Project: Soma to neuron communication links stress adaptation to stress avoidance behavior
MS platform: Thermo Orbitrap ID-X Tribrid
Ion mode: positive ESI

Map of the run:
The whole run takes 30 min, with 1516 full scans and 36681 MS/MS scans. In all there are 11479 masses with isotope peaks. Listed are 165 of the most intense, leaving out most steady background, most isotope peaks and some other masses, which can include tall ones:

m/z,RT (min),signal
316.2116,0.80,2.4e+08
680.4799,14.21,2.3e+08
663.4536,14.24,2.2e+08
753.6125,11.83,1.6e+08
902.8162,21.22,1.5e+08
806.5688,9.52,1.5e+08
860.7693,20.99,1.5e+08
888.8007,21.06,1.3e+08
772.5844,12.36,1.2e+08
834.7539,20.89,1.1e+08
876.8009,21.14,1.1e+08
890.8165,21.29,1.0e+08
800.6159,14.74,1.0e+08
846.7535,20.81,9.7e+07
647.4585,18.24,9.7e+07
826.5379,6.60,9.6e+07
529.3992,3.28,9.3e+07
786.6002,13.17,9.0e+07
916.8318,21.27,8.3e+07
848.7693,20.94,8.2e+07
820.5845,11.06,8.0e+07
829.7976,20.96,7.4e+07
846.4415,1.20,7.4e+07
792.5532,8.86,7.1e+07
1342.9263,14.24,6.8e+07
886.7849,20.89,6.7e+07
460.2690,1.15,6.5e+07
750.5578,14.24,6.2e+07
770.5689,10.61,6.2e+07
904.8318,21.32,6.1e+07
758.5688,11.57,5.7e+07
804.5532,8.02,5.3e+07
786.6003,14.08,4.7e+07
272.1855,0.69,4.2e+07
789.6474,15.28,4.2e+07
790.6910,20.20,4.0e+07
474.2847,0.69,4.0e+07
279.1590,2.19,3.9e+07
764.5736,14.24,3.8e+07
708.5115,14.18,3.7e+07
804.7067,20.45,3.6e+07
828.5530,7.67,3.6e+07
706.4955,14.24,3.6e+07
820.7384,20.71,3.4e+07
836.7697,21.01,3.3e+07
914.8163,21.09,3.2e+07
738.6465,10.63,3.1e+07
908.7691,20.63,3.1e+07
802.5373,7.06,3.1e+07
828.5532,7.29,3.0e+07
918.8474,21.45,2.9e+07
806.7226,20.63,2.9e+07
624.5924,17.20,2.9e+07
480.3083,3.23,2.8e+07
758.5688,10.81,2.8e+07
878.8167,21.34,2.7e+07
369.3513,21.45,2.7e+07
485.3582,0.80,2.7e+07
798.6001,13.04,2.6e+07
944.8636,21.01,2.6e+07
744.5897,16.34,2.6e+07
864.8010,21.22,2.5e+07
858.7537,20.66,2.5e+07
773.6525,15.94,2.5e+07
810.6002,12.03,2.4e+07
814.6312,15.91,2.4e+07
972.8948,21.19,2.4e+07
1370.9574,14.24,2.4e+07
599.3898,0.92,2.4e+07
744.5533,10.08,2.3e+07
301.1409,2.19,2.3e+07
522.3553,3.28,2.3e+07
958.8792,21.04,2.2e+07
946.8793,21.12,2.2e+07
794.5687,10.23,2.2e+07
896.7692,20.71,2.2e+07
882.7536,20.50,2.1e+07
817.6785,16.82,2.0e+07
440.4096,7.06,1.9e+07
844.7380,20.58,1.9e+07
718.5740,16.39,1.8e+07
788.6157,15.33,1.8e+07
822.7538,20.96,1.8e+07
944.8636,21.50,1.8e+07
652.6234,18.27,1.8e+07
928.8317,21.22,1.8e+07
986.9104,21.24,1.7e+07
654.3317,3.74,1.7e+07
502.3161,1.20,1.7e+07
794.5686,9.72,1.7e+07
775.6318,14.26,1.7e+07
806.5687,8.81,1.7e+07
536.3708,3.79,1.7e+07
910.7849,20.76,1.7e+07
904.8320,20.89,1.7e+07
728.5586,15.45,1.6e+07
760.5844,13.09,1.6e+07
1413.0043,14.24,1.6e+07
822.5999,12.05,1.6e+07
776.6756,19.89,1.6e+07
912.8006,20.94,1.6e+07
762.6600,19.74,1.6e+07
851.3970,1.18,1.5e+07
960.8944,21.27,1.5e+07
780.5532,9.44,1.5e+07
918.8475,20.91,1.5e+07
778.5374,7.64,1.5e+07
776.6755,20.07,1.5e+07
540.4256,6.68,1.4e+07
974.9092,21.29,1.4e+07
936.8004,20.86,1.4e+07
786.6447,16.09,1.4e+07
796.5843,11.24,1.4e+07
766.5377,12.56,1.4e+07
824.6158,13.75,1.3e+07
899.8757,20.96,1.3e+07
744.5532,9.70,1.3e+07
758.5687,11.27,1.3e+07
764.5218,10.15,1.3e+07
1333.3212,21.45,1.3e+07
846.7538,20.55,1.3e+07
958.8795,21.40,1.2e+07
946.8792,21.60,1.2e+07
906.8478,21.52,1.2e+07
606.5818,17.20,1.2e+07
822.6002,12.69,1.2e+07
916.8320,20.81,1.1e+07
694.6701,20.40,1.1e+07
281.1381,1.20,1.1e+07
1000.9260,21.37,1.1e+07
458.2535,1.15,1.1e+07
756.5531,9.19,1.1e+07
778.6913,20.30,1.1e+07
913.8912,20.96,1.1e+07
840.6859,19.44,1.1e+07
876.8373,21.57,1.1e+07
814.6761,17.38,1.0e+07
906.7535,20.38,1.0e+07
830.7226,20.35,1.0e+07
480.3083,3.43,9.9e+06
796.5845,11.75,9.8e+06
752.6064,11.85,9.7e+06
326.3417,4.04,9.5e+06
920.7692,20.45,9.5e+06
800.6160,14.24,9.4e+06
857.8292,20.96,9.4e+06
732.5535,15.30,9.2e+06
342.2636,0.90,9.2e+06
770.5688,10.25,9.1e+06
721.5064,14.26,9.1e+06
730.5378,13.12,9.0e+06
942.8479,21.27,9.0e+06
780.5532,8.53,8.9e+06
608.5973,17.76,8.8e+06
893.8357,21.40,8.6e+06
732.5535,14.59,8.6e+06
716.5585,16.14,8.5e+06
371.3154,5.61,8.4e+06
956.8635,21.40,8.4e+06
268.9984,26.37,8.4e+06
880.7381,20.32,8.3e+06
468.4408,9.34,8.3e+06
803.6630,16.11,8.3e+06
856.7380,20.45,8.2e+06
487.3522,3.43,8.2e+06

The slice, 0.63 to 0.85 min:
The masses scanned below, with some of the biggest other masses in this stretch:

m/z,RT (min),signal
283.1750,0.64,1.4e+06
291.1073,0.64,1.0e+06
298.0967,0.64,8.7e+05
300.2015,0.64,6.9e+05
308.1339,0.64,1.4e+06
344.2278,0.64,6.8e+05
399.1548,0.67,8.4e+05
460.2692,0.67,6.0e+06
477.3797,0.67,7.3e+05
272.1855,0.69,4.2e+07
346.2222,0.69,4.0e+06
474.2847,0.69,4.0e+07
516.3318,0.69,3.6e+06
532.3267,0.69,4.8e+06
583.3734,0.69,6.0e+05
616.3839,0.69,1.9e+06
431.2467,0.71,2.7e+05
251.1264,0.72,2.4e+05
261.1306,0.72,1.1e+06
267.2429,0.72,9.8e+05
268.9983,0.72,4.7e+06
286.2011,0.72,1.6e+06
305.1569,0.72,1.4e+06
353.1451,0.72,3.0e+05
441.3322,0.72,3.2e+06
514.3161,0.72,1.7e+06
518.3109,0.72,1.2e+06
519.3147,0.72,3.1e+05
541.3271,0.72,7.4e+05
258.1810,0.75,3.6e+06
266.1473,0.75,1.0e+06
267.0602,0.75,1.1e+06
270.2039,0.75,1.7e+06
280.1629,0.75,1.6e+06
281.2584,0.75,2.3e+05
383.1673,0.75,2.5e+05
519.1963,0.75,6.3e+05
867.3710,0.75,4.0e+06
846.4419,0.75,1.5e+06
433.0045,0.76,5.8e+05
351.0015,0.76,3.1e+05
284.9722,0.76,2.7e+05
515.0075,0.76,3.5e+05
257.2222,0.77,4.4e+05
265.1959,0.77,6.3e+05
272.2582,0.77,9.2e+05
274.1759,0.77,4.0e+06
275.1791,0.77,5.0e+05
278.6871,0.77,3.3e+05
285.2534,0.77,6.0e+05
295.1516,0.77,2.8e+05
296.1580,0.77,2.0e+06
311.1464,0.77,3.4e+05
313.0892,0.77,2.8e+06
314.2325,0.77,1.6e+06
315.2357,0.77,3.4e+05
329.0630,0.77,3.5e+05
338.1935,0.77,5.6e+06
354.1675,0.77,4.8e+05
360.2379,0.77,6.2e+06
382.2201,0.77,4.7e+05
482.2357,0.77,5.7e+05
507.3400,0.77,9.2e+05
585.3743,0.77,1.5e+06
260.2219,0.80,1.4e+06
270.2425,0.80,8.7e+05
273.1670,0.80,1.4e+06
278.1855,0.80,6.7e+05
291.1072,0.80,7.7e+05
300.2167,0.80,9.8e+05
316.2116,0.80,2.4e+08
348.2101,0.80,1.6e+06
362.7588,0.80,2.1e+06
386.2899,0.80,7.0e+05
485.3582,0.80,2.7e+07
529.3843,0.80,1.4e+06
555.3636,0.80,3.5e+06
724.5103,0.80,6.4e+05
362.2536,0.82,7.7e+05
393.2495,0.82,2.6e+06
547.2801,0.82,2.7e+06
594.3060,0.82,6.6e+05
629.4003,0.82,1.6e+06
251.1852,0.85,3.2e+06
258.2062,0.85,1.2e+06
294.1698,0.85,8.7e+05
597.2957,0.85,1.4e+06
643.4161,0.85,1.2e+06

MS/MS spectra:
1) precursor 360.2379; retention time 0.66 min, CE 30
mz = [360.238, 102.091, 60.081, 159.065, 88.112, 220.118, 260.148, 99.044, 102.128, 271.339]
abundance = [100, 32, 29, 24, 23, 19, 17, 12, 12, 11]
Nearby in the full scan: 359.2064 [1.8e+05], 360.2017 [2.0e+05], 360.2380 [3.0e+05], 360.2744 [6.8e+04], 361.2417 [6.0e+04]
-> The ion is C18H34NO6+. (p = 0.98).
Assigned peaks:
360.238 C18H34NO6+ precursor
260.148 C12H22NO5+
220.118 C9H18NO5+
159.065 C7H11O4+
102.128 C6H16N+
102.091 C5H12NO+
99.044 C5H7O2+
88.112 C5H14N+
60.081 C3H10N+

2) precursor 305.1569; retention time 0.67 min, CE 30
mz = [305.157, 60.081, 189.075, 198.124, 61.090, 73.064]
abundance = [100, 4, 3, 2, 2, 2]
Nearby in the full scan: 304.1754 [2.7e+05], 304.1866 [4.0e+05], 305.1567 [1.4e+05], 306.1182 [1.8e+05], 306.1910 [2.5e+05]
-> The ion is C12H26NaO7+. Another ion of the same compound would help confirm this. The spectrum may be mixed.

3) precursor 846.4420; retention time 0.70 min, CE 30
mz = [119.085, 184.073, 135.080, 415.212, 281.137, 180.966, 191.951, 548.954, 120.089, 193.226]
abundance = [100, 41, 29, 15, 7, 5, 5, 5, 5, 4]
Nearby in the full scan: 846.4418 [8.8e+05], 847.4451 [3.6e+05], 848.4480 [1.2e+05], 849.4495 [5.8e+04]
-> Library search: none. Formula: undetermined. Small ions: 135.080 C9H11O+, 119.085 C9H11+.

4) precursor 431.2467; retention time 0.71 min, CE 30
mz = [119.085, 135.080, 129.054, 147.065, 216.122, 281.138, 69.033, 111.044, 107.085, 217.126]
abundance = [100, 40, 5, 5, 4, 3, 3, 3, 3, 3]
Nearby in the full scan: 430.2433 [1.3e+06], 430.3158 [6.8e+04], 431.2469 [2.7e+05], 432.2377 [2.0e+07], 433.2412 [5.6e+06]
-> The ion is C21H36NO8+. The selected precursor is its M+1 isotope peak. (p = 0.96)

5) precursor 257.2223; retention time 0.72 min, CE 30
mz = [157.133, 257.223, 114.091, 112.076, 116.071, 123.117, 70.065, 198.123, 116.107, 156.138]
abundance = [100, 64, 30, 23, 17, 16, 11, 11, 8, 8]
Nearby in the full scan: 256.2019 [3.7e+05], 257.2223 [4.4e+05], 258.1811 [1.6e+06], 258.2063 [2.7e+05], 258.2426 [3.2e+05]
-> The ion is C14H29N2O2+. (p = 0.91).
Assigned peaks:
257.223 C14H29N2O2+ precursor
157.133 C8H17N2O+
156.138 C9H18NO+
123.117 C9H15+
116.107 C6H14NO+
116.071 C5H10NO2+
114.091 C6H12NO+
112.076 C6H10NO+
70.065 C4H8N+

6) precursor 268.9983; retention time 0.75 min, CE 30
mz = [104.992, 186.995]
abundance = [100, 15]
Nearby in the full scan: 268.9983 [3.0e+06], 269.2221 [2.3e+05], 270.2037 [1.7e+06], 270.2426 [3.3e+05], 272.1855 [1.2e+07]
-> Reads as salt cluster ion (C6H9O6Na4+). (p = 0.97)

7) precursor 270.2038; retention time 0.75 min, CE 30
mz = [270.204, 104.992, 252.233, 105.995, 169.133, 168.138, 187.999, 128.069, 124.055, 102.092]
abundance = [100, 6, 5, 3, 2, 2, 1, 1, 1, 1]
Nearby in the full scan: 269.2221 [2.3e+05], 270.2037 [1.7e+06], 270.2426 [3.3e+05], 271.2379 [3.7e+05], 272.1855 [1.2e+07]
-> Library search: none. Formula: undetermined.

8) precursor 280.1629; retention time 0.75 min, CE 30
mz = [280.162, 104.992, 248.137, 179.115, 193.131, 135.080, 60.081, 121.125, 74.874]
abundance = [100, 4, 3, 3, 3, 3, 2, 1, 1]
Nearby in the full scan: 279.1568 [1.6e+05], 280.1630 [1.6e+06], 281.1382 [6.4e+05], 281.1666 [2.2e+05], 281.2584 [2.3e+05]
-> Tentative composition C12H23N3NaO3+. Another ion of the same compound would help confirm this. (p = 0.75).
Assigned peaks:
280.162 C12H23N3NaO3+ precursor
248.137 C11H19N3NaO2+ loss of CH4O
193.131 C9H18N2NaO+ loss of C3H5NO2
179.115 C8H16N2NaO+
135.080 C9H11O+
60.081 C3H10N+

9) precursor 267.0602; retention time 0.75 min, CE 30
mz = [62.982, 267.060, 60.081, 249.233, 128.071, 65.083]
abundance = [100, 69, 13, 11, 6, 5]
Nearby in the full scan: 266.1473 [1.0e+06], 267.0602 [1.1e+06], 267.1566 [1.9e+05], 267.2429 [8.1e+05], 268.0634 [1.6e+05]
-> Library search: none. Formula: undetermined. Small ions: 128.071 C6H10NO2+, 60.081 C3H10N+. The spectrum may be mixed.

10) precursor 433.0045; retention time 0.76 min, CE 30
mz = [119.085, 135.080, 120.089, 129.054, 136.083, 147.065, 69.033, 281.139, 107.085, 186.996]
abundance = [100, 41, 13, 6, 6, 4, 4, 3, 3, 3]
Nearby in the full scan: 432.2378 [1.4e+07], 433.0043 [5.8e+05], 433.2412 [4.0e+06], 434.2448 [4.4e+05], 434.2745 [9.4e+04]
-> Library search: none. Ranked ion formulas (unconfirmed): C12H15KN2O11P+ 0.13. Small ions: 135.080 C9H11O+, 129.054 C6H9O3+, 119.085 C9H11+. The spectrum may be mixed.

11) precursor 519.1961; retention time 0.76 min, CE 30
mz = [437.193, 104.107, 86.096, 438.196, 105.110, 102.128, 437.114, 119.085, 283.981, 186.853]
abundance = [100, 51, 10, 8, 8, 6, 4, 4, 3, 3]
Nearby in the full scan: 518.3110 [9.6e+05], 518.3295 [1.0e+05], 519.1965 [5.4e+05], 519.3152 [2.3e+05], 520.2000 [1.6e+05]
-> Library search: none. Formula: undetermined. Small ions: 104.107 C5H14NO+, 102.128 C6H16N+, 86.096 C5H12N+. Often a marker: 104.107 (choline); isomers are possible.

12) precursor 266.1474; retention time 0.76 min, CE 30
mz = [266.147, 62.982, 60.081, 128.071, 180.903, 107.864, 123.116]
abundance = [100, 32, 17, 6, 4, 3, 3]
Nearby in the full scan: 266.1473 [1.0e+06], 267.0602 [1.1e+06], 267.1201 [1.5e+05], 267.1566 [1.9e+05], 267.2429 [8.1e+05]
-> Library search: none. Formula: undetermined. Small ions: 128.071 C6H10NO2+, 60.081 C3H10N+.

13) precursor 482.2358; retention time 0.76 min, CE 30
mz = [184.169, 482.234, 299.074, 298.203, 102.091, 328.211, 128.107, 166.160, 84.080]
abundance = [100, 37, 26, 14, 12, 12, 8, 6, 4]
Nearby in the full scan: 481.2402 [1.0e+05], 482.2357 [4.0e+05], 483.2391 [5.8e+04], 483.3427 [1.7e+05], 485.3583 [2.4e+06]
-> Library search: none. Formula: undetermined. Small ions: 128.107 C7H14NO+, 102.091 C5H12NO+.

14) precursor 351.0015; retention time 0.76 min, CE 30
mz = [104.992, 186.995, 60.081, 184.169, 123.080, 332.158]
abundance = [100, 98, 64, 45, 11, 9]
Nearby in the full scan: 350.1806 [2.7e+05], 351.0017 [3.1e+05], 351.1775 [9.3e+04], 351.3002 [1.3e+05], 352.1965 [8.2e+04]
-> Reads as salt cluster ion (C8H12O8Na5+). A better scan would help confirm this. (p = 0.95)

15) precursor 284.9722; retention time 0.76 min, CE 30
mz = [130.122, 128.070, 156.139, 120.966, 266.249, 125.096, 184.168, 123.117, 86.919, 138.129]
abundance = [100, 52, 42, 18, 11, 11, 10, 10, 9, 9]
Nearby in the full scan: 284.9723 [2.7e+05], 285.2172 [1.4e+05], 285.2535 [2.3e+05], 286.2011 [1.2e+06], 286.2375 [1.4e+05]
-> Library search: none. Formula: undetermined. The spectrum may be mixed.

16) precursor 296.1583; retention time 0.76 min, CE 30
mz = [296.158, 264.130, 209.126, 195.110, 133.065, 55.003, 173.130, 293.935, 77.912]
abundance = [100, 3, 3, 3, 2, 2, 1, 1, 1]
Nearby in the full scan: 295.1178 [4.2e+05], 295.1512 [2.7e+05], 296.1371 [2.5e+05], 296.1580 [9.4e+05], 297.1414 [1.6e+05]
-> Tentative composition C12H23N3NaO4+. (p = 0.54).
Assigned peaks:
296.158 C12H23N3NaO4+ precursor
209.126 C9H18N2NaO2+ loss of C3H5NO2
195.110 C8H16N2NaO2+
133.065 C9H9O+

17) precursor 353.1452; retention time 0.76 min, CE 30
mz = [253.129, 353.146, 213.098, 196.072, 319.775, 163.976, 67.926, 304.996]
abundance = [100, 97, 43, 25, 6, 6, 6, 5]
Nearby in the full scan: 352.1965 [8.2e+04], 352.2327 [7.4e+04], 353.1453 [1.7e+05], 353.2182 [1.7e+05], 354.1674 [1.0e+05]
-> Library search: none. Ranked ion formulas (unconfirmed): C15H21N4O6+ 0.09.

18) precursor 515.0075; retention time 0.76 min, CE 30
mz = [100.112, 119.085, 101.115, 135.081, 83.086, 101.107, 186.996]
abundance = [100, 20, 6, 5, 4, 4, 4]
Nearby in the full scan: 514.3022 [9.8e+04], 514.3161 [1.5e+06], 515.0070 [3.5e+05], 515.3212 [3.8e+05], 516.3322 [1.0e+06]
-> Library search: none. Formula: undetermined. Small ions: 119.085 C9H11+, 100.112 C6H14N+. The spectrum may be mixed.

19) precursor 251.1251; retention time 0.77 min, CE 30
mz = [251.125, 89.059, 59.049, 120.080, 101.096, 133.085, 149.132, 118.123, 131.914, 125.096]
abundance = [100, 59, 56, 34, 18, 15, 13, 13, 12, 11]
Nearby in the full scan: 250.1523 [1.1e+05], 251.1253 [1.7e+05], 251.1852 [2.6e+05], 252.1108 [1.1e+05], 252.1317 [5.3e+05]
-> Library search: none. Formula: undetermined. Small ions: 149.132 C11H17+, 133.085 C6H13O3+, 125.096 C8H13O+, 120.080 C8H10N+, 101.096 C6H13O+, 89.059 C4H9O2+, 59.049 C3H7O+. Often a marker: 133.085 (polyethylene glycol unit), 120.080 (phenylalanine immonium), 89.059 (polyethylene glycol unit); isomers are possible. The spectrum may be mixed.

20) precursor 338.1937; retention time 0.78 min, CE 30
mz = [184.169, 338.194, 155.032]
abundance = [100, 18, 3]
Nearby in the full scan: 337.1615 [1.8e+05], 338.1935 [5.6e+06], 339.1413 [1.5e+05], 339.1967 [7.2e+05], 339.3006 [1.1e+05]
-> [M+Na]+ of C16H29NO5; a weak lead is COC(=O)CCC(=O)OCCN1C(C)(C)CC(O)CC1(C)C or something close to it. Another ion of the same compound would help confirm this. (p = 0.51).
Assigned peaks:
338.194 C16H29NNaO5+ precursor
184.169 C11H22NO+

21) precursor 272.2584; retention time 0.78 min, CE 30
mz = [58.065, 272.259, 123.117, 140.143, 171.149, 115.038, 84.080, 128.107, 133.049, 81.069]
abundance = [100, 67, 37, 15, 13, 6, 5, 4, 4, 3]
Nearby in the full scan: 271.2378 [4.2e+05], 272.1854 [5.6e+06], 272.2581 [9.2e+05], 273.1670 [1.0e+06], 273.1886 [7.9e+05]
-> Ion C16H34NO2+, likely [M+H]+ of C16H33NO2; structure open. (p = 0.78) The spectrum may be mixed.
Assigned peaks:
272.259 C16H34NO2+ precursor
140.143 C9H18N+
128.107 C7H14NO+
123.117 C9H15+
84.080 C5H10N+
58.065 C3H8N+

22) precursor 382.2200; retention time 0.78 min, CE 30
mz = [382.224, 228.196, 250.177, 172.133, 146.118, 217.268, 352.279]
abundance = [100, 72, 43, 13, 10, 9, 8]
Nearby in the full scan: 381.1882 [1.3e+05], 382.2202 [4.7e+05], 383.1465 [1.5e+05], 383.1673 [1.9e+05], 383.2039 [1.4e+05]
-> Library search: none. Ranked ion formulas (unconfirmed): C18H33NNaO6+ 0.21. Losses from the precursor: C5H8O4 to 250.177. Small ions: 172.133 C9H18NO2+.

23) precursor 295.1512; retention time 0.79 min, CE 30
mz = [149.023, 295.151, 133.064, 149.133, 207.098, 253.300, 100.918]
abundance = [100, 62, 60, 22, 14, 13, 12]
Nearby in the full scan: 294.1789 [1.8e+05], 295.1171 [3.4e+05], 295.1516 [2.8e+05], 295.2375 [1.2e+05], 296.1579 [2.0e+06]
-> Tentative composition C14H24NaO5+. Another ion of the same compound would help confirm this. The spectrum may be mixed.

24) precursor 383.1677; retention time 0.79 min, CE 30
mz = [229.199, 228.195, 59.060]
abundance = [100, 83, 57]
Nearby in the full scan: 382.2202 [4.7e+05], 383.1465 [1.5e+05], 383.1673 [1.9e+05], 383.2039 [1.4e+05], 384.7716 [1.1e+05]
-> Tentative composition C17H28NaO8+. Another ion of the same compound would help confirm this. The spectrum may be mixed.

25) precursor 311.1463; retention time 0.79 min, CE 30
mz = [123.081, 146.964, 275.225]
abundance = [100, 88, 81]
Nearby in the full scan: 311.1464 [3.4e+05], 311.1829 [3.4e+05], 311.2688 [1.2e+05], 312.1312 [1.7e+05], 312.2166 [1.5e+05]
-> Tentative composition C14H24NaO6+. Another ion of the same compound would help confirm this. The spectrum may be mixed.

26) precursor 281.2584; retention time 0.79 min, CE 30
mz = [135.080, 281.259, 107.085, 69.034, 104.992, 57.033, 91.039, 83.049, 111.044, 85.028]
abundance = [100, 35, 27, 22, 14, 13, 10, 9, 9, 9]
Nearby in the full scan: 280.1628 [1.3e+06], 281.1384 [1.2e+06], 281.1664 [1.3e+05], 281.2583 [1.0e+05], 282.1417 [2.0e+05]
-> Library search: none. Formula: undetermined. Small ions: 107.085 C8H11+, 83.049 C5H7O+, 69.034 C4H5O+, 57.033 C3H5O+. The spectrum may be mixed.

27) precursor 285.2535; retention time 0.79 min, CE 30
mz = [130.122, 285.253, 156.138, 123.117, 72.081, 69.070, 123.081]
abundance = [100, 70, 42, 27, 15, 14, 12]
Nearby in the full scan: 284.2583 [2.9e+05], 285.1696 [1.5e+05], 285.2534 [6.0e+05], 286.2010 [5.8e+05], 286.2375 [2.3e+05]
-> Tentative composition C16H33N2O2+. (p = 0.57).
Assigned peaks:
285.253 C16H33N2O2+ precursor
156.138 C9H18NO+
130.122 C7H16NO+
123.117 C9H15+
123.081 C8H11O+
72.081 C4H10N+
69.070 C5H9+

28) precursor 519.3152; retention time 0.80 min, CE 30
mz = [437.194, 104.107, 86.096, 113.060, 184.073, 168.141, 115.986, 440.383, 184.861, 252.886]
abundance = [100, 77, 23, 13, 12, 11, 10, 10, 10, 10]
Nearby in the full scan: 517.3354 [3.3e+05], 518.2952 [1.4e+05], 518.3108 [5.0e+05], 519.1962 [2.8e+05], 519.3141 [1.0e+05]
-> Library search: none. Formula: undetermined. Small ions: 113.060 C6H9O2+, 104.107 C5H14NO+, 86.096 C5H12N+. Often a marker: 104.107 (choline); isomers are possible. The spectrum may be mixed.

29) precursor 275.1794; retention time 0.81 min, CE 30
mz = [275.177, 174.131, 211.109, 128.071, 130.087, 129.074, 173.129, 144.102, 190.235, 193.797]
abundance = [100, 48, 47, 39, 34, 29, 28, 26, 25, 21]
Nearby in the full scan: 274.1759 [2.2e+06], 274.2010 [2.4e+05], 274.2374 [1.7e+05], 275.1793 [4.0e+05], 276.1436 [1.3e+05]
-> Tentative composition C12H24N3O4+. The selected precursor is its M+1 isotope peak.

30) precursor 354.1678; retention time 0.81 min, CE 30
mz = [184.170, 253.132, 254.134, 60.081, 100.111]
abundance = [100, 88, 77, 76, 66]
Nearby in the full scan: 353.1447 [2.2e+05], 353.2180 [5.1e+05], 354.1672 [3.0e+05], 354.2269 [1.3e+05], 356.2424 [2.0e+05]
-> Comes out with scan 20, and together they fit one molecule, C16H29NO5, as [M+Na]+ there and [M+K]+ here. [M+K]+ of C16H29NO5; a weak lead is COC(=O)CCC(=O)OCCN1C(C)(C)CC(O)CC1(C)C or something close to it. Another ion of the same compound would help confirm this. (p = 0.51).
Assigned peaks:
184.170 C11H22NO+
100.111 C6H14N+
60.081 C3H10N+

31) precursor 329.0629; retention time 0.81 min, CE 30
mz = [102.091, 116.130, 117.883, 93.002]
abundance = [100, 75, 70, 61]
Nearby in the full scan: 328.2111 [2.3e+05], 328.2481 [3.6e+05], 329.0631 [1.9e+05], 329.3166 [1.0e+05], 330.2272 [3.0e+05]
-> Tentative composition C12H18KO8+. Another ion of the same compound would help confirm this.

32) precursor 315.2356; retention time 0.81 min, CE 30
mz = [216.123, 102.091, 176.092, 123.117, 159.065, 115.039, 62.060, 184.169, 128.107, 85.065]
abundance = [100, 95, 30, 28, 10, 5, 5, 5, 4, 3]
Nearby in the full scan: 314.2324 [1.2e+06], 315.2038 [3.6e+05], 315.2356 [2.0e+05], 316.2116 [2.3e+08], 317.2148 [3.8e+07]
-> Tentative composition C17H32NO4+. The selected precursor is its M+1 isotope peak. (p = 0.86) The spectrum may be mixed.

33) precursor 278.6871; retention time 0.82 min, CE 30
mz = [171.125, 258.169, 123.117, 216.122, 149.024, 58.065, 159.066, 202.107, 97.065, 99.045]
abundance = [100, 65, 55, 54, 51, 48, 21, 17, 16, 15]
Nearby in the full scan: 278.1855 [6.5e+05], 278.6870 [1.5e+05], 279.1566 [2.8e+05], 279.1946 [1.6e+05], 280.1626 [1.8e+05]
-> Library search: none. Formula: undetermined. Small ions: 58.065 C3H8N+. The spectrum may be mixed.

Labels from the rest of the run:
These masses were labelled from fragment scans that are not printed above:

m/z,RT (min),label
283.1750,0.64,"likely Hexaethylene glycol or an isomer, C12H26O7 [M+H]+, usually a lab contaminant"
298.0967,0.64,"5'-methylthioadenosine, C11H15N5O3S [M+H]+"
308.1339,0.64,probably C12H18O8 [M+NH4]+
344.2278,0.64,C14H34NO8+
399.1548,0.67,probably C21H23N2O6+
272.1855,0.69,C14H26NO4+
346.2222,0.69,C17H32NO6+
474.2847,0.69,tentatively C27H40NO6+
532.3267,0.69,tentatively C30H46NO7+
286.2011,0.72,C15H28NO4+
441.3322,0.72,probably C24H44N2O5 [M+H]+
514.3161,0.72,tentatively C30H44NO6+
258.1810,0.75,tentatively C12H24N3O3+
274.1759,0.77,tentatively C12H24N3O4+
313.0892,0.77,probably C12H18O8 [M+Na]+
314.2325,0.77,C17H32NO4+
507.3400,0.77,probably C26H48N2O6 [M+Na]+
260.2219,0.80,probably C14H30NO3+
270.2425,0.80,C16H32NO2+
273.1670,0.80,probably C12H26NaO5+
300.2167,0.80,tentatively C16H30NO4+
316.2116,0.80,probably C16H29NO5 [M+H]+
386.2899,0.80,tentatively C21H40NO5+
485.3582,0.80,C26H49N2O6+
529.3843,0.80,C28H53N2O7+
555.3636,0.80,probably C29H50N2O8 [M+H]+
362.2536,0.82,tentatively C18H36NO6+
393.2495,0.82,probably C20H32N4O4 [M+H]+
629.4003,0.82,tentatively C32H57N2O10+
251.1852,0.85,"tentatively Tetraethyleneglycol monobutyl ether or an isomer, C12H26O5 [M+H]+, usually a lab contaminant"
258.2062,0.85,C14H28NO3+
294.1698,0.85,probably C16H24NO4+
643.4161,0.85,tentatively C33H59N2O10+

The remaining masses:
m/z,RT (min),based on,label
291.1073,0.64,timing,probably [M+H]+ of the molecule that gives 308.1339 (C12H18O8)
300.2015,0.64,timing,"probably [M+NH4]+ of the molecule that gives 283.1750 (likely Hexaethylene glycol or an isomer), usually a lab contaminant"
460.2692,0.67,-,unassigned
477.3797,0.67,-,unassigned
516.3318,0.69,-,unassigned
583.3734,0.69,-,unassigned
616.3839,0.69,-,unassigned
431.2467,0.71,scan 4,perhaps an isotope peak of C21H36NO8+
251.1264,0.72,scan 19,unassigned
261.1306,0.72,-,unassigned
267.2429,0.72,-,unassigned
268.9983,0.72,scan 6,probably a salt cluster ion
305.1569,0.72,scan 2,probably C12H26NaO7+ (the spectrum may be mixed)
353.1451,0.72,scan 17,unassigned
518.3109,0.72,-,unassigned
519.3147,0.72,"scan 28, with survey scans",probably an isotope peak of 518.3109
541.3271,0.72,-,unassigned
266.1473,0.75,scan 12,unassigned
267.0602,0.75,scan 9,unassigned
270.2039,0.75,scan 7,unassigned
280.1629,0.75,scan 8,tentatively C12H23N3NaO3+
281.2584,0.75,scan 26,unassigned
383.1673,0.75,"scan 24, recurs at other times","tentatively C17H28NaO8+ (the spectrum may be mixed) (perhaps background, or a peak's tail)"
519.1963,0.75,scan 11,unassigned
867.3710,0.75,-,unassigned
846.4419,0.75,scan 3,unassigned
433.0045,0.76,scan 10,unassigned
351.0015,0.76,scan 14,probably a salt cluster ion
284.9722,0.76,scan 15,unassigned
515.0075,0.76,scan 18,unassigned
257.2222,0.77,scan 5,C14H29N2O2+
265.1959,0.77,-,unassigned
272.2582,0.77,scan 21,probably C16H33NO2 [M+H]+ (the spectrum may be mixed)
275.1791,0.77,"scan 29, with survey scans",probably an isotope peak of 274.1759
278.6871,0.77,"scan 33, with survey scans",probably an isotope peak of 278.1855
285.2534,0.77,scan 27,tentatively C16H33N2O2+
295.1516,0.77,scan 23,tentatively C14H24NaO5+ (the spectrum may be mixed)
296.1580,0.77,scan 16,tentatively C12H23N3NaO4+
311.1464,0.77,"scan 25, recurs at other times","tentatively C14H24NaO6+ (the spectrum may be mixed) (perhaps background, or a peak's tail)"
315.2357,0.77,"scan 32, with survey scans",probably an isotope peak of 314.2325
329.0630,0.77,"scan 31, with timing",probably [M+K]+ of the molecule that gives 313.0892 (C12H18O8)
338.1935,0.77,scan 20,"tentatively COC(=O)CCC(=O)OCCN1C(C)(C)CC(O)CC1(C)C or an isomer, C16H29NO5 [M+Na]+, usually a lab contaminant"
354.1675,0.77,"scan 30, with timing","probably [M+K]+ of the molecule that gives 338.1935 (tentatively COC(=O)CCC(=O)OCCN1C(C)(C)CC(O)CC1(C)C or an isomer), usually a lab contaminant"
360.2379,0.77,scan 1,C18H34NO6+
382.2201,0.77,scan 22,unassigned
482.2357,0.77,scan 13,unassigned
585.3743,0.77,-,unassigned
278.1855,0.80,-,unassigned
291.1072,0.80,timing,probably [M+H]+ of the molecule that gives 313.0892 (C12H18O8)
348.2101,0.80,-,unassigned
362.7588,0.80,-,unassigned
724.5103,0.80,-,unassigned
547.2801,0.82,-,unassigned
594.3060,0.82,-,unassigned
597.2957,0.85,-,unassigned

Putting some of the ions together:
- At 0.64 min, 2 masses probably come from one molecule, likely Hexaethylene glycol or an isomer (C12H26O7), usually a lab contaminant: 283.1750 [M+H]+ and 300.2015 [M+NH4]+.
- At 0.64 min, 2 masses probably come from one molecule, C12H18O8: 308.1339 [M+NH4]+ and 291.1073 [M+H]+.
- At 0.77 min, 2 masses probably come from one molecule, tentatively COC(=O)CCC(=O)OCCN1C(C)(C)CC(O)CC1(C)C or an isomer (C16H29NO5), usually a lab contaminant: 338.1935 [M+Na]+ and 354.1675 [M+K]+.
- At 0.77 min, 3 masses probably come from one molecule, C12H18O8: 313.0892 [M+Na]+, 291.1072 [M+H]+ and 329.0630 [M+K]+.